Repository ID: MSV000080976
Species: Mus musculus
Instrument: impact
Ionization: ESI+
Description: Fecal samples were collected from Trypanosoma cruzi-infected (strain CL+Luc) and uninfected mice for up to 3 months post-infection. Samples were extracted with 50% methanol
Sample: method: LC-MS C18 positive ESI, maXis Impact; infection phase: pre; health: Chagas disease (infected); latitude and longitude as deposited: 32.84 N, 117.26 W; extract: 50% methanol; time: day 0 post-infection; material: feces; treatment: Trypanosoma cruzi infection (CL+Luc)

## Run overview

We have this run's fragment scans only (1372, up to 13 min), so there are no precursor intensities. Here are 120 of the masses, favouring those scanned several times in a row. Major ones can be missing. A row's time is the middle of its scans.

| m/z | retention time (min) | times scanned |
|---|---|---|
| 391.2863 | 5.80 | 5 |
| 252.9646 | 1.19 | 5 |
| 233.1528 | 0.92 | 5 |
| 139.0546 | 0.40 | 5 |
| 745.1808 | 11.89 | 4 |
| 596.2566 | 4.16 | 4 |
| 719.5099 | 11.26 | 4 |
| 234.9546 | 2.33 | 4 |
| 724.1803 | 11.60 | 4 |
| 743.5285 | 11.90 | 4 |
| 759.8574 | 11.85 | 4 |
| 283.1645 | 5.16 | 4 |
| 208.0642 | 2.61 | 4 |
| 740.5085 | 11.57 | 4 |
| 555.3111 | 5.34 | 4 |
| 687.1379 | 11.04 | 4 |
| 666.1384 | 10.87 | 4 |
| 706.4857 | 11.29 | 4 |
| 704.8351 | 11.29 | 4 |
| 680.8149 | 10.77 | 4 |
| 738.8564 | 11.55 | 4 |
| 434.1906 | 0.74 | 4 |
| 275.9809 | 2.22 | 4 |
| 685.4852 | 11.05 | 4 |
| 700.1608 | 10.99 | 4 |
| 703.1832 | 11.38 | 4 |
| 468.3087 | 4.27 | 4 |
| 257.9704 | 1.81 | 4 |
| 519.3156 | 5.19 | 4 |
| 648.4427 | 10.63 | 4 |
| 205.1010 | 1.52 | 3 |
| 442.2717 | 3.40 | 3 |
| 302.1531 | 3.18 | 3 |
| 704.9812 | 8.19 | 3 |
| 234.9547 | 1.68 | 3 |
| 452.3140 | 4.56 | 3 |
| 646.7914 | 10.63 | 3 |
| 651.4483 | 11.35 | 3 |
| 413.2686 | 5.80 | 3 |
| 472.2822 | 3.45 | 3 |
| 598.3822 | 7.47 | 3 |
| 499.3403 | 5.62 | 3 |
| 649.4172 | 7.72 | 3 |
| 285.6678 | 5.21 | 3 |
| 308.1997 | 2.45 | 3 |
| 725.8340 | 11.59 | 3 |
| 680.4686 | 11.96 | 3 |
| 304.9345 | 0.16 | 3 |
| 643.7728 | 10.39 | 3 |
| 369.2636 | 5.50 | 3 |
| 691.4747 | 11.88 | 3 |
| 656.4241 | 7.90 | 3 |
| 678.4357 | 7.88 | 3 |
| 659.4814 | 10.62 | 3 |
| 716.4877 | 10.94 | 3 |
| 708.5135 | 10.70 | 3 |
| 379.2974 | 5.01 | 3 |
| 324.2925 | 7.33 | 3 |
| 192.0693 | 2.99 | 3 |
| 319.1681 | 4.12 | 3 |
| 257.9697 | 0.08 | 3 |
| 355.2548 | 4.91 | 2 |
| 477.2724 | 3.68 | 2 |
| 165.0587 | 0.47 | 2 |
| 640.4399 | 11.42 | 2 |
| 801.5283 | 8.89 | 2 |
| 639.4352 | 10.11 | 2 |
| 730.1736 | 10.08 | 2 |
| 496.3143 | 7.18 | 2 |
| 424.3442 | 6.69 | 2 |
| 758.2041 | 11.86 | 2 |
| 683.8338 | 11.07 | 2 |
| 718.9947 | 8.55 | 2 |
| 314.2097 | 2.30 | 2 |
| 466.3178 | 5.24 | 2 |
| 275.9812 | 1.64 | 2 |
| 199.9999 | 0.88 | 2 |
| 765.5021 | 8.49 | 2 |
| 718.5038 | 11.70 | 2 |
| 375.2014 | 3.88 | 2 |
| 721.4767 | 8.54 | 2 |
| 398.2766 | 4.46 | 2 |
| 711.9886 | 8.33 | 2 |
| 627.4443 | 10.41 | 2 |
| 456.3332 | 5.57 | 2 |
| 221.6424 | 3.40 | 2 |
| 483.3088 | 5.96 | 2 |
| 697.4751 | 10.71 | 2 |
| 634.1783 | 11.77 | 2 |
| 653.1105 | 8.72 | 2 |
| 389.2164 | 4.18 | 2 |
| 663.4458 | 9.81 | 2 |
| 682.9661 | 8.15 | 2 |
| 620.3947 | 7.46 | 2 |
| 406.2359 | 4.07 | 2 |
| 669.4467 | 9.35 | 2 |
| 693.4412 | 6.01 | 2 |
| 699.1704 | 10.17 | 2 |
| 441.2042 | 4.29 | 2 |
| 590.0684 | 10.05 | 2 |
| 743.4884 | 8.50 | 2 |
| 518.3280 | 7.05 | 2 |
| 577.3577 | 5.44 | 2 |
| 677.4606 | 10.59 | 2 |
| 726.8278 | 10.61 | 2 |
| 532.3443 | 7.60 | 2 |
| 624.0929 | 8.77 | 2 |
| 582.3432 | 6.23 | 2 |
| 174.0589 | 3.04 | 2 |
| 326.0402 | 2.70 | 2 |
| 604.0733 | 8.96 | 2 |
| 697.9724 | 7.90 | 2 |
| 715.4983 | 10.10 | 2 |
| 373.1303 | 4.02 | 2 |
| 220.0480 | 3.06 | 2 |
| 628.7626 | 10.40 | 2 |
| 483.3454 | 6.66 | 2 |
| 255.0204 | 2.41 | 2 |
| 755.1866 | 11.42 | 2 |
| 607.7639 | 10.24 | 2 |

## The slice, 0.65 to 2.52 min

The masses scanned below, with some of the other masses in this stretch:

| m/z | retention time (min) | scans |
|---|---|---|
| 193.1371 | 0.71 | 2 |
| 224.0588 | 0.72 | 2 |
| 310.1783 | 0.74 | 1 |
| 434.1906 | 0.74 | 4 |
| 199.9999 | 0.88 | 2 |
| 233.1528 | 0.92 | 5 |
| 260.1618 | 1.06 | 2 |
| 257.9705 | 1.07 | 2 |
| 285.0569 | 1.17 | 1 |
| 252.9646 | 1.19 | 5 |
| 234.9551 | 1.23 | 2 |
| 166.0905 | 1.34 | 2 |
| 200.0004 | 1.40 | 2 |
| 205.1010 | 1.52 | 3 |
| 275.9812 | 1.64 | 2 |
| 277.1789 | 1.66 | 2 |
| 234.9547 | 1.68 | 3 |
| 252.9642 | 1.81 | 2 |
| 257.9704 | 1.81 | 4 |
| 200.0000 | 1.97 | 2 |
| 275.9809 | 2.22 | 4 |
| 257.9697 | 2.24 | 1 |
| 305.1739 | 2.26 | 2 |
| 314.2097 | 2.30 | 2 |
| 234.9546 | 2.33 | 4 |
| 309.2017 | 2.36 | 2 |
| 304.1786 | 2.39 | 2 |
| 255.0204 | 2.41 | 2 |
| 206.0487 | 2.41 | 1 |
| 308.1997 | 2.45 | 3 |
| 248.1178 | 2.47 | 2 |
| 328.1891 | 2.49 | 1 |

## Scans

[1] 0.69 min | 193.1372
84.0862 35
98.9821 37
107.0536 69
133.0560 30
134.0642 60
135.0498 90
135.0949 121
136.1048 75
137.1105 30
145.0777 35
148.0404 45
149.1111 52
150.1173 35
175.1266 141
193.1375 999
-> Precursor loses C3H9N to 134.0642. No confident formula. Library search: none.

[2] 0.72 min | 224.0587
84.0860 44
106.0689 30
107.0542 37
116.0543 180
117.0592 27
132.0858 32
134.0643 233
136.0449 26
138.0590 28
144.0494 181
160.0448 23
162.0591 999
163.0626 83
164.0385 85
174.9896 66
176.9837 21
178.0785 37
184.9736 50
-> Formula candidates: C7H14NO5S+ 0.68. Top candidate: [M+H]+ of C7H13NO5S. Under C7H14NO5S+: assigned product ions: 164.0385 C5H10NO3S+, 162.0591 C6H12NO2S+, 144.0494 C6H10NOS+, 134.0643 C5H12NOS+, 116.0543 C5H10NS+. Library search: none.

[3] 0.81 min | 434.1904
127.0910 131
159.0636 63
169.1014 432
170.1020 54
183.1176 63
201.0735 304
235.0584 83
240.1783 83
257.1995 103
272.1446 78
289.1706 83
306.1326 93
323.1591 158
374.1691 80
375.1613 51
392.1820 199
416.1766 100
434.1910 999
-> Ion C17H32N5O4S2+, likely [M+H]+ of C17H31N5O4S2; structure open. A better scan would help confirm this. Confidence 0.77.
Peak assignments: 169.1014 C13H13+; 183.1176 C14H15+; 201.0735 C13H13S+; 240.1783 C14H26NS+; 257.1995 C12H25N4O2+; 272.1446 C12H22N3O2S+; 289.1706 C12H25N4O2S+; 306.1326 C12H24N3O2S2+; 323.1591 C12H27N4O2S2+; 374.1691 C15H28N5O2S2+ loss of C2H4O2; 392.1820 C15H30N5O3S2+ loss of C2H2O; 434.1910 precursor

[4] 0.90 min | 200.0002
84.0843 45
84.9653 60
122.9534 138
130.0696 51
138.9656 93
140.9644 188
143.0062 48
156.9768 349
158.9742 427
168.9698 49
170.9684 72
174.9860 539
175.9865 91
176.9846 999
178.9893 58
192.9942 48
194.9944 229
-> Likely inorganic or metal-containing ion. Confidence 0.80.

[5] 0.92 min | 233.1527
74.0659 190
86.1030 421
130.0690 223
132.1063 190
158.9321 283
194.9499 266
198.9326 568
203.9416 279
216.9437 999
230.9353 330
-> Ion formula probably C10H21N2O4+. A better scan would help confirm this. Much of the strong signal is not assigned to this ion.

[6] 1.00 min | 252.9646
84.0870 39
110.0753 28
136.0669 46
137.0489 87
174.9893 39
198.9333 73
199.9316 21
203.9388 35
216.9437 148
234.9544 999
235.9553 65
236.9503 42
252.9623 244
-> Likely inorganic or metal-containing ion. Confidence 0.80.

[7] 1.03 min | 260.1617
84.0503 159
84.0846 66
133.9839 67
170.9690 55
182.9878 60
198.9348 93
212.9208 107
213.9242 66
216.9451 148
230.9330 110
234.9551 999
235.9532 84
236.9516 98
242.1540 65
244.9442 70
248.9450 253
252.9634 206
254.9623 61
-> Composition C11H22N3O4+; not identified further. A better scan would help confirm this. Much of the strong signal is not assigned to this ion.

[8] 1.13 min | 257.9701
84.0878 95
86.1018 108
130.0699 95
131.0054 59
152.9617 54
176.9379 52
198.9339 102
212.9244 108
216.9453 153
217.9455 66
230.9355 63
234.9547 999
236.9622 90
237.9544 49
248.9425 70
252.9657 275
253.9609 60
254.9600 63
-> Likely inorganic or metal-containing ion. Confidence 0.80.

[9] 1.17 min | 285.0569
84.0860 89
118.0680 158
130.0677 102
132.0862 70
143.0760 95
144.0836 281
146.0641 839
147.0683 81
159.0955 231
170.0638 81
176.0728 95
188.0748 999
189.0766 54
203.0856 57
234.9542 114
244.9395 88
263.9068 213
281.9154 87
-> Composition C11H13N2O5S+; not identified further. Much of the strong signal is not assigned to this ion.

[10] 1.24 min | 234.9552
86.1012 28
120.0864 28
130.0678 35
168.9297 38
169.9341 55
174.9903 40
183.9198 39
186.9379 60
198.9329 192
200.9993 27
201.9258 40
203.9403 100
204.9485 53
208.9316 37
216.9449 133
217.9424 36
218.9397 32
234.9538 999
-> Likely inorganic or metal-containing ion. Confidence 0.80.

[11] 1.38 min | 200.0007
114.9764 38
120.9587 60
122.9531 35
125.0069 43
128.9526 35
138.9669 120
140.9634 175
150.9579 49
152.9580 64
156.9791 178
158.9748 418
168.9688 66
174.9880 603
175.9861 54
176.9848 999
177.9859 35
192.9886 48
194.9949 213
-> Likely inorganic or metal-containing ion. Confidence 0.80.

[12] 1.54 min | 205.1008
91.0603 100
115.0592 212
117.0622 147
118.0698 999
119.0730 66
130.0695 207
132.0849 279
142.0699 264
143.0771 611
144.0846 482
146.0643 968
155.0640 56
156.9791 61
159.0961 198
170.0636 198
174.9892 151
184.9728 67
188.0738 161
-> Ion C11H13N2O2+, likely [M+H]+ of C11H12N2O2; structure open. Much of the strong signal is not assigned to this ion.

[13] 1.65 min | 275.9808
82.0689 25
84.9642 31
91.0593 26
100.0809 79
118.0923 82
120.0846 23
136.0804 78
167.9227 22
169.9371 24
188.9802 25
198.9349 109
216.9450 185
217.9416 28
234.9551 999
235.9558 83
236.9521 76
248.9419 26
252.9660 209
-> Likely inorganic or metal-containing ion. Confidence 0.80.

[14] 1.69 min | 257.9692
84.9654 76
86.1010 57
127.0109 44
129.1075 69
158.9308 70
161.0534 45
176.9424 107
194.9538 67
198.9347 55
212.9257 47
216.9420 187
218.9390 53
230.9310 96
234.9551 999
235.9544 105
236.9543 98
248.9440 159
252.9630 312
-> Likely inorganic or metal-containing ion. Confidence 0.80.

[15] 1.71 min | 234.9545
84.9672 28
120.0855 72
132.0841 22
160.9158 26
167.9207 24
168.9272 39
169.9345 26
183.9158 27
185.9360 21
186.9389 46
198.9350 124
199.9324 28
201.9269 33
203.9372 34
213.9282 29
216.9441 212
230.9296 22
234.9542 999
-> Likely inorganic or metal-containing ion. Confidence 0.80.

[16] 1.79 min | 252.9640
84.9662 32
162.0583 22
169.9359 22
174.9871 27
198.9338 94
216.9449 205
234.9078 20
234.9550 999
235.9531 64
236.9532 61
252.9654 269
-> Likely inorganic or metal-containing ion. Confidence 0.80.

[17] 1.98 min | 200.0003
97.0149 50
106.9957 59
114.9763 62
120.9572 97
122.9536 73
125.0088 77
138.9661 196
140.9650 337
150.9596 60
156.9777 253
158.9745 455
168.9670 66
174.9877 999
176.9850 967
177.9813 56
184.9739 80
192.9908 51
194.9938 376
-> Likely inorganic or metal-containing ion. Confidence 0.80.

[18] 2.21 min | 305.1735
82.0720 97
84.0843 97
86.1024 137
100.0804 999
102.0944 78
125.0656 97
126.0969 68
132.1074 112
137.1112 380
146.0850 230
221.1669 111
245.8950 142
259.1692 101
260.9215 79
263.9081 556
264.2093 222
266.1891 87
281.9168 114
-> Ion formula probably C13H25N2O6+. A better scan would help confirm this. Much of the strong signal is not assigned to this ion.

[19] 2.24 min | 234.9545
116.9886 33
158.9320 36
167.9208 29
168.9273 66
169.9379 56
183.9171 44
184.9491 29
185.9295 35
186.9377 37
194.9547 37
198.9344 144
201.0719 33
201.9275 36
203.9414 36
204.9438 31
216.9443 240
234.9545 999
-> Likely inorganic or metal-containing ion. Confidence 0.80.

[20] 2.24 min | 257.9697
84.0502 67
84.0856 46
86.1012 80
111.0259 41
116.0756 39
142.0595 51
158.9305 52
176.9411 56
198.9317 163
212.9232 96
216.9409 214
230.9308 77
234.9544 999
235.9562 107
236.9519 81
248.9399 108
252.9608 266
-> Likely inorganic or metal-containing ion. Confidence 0.80.

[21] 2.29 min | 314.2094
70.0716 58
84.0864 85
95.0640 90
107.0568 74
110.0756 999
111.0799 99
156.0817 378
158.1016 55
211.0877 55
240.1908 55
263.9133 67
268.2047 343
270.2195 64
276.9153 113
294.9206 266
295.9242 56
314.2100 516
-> Ion formula probably C15H28N3O4+. A better scan would help confirm this.

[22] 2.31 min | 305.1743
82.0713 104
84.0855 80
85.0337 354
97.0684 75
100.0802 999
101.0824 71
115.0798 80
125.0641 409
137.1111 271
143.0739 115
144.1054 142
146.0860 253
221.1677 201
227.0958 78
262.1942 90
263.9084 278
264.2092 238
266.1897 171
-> Ion formula probably C13H25N2O6+. A better scan would help confirm this. Much of the strong signal is not assigned to this ion.

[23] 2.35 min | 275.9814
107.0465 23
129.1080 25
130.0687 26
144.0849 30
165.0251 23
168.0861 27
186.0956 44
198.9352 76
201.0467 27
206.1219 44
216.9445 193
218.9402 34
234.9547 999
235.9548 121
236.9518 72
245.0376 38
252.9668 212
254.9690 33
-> Likely inorganic or metal-containing ion. Confidence 0.80.

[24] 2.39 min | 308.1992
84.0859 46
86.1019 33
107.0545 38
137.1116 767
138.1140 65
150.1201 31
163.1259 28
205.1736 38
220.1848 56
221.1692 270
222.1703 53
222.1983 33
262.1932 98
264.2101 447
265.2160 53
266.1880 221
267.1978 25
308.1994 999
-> Ion formula probably C16H26N3O3+. A better scan would help confirm this.

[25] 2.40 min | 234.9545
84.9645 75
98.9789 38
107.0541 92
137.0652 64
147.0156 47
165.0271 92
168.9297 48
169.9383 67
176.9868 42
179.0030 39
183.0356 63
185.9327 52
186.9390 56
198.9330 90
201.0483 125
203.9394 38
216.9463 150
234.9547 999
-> Likely inorganic or metal-containing ion. A better scan would help confirm this. Confidence 0.75.

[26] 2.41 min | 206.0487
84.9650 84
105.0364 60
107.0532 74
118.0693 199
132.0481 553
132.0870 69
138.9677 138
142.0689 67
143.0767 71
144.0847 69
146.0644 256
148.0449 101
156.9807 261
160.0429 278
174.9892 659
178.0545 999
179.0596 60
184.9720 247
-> Precursor loses CO to 178.0545, CH2O2 to 160.0429, C2H2O3 to 132.0481. No confident formula. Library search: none.

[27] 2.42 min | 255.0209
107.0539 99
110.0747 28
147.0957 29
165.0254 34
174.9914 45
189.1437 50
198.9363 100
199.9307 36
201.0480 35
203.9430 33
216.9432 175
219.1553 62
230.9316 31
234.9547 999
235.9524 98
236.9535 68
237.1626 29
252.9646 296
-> Likely inorganic or metal-containing ion. Confidence 0.80.

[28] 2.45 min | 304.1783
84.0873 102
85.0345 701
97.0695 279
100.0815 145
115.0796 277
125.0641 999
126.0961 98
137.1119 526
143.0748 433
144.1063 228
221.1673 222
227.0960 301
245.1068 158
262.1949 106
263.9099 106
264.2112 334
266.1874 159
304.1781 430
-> Composition C14H26NO6+; not identified further. Much of the strong signal is not assigned to this ion.

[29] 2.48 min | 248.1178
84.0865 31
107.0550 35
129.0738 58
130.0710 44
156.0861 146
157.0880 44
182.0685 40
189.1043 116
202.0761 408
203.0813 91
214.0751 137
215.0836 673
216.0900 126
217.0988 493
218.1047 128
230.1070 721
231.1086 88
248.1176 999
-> Precursor loses H2O to 230.1070, C2H6O to 202.0761. No confident formula. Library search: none.

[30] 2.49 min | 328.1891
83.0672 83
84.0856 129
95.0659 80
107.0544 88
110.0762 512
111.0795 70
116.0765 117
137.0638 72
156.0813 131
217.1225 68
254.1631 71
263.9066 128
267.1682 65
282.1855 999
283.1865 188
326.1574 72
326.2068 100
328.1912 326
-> Ion formula probably C15H26N3O5+. A better scan would help confirm this. Confidence 0.72.
Peak assignments: 156.0813 C11H10N+; 217.1225 C14H17O2+; 282.1855 C14H24N3O3+ loss of CH2O2; 328.1912 precursor

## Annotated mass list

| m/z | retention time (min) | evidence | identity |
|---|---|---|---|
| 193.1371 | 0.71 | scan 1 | no label |
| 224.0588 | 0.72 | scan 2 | no label |
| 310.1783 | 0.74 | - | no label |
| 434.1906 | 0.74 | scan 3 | probably C17H31N5O4S2 [M+H]+ |
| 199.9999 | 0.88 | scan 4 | probably an inorganic or metal-containing ion |
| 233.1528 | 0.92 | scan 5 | tentatively C10H21N2O4+ (the spectrum may be mixed) |
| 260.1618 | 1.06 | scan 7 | probably C11H22N3O4+ (the spectrum may be mixed) |
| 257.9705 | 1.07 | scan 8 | probably an inorganic or metal-containing ion |
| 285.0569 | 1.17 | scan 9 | probably C11H13N2O5S+ (the spectrum may be mixed) |
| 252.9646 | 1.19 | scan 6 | probably an inorganic or metal-containing ion |
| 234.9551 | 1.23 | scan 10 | probably an inorganic or metal-containing ion |
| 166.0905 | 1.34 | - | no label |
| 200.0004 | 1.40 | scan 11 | probably an inorganic or metal-containing ion |
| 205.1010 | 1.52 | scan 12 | probably C11H12N2O2 [M+H]+ (the spectrum may be mixed) |
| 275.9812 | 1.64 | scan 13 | probably an inorganic or metal-containing ion |
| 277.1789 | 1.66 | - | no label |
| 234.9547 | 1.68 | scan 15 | probably an inorganic or metal-containing ion |
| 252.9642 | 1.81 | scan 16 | probably an inorganic or metal-containing ion |
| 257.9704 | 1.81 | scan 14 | probably an inorganic or metal-containing ion |
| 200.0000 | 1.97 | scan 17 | probably an inorganic or metal-containing ion |
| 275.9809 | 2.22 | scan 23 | probably an inorganic or metal-containing ion |
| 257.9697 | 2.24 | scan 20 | probably an inorganic or metal-containing ion |
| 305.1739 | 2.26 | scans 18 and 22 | tentatively C13H25N2O6+ (the spectrum may be mixed) |
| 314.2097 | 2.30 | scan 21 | tentatively C15H28N3O4+ |
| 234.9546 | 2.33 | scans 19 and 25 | probably an inorganic or metal-containing ion |
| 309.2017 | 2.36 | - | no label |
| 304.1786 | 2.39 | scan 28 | probably C14H26NO6+ (the spectrum may be mixed) |
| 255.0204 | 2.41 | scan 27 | probably an inorganic or metal-containing ion |
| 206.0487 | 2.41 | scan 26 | no label |
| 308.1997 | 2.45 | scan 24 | tentatively C16H26N3O3+ |
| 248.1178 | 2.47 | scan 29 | no label |
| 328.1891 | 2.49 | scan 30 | tentatively C15H26N3O5+ |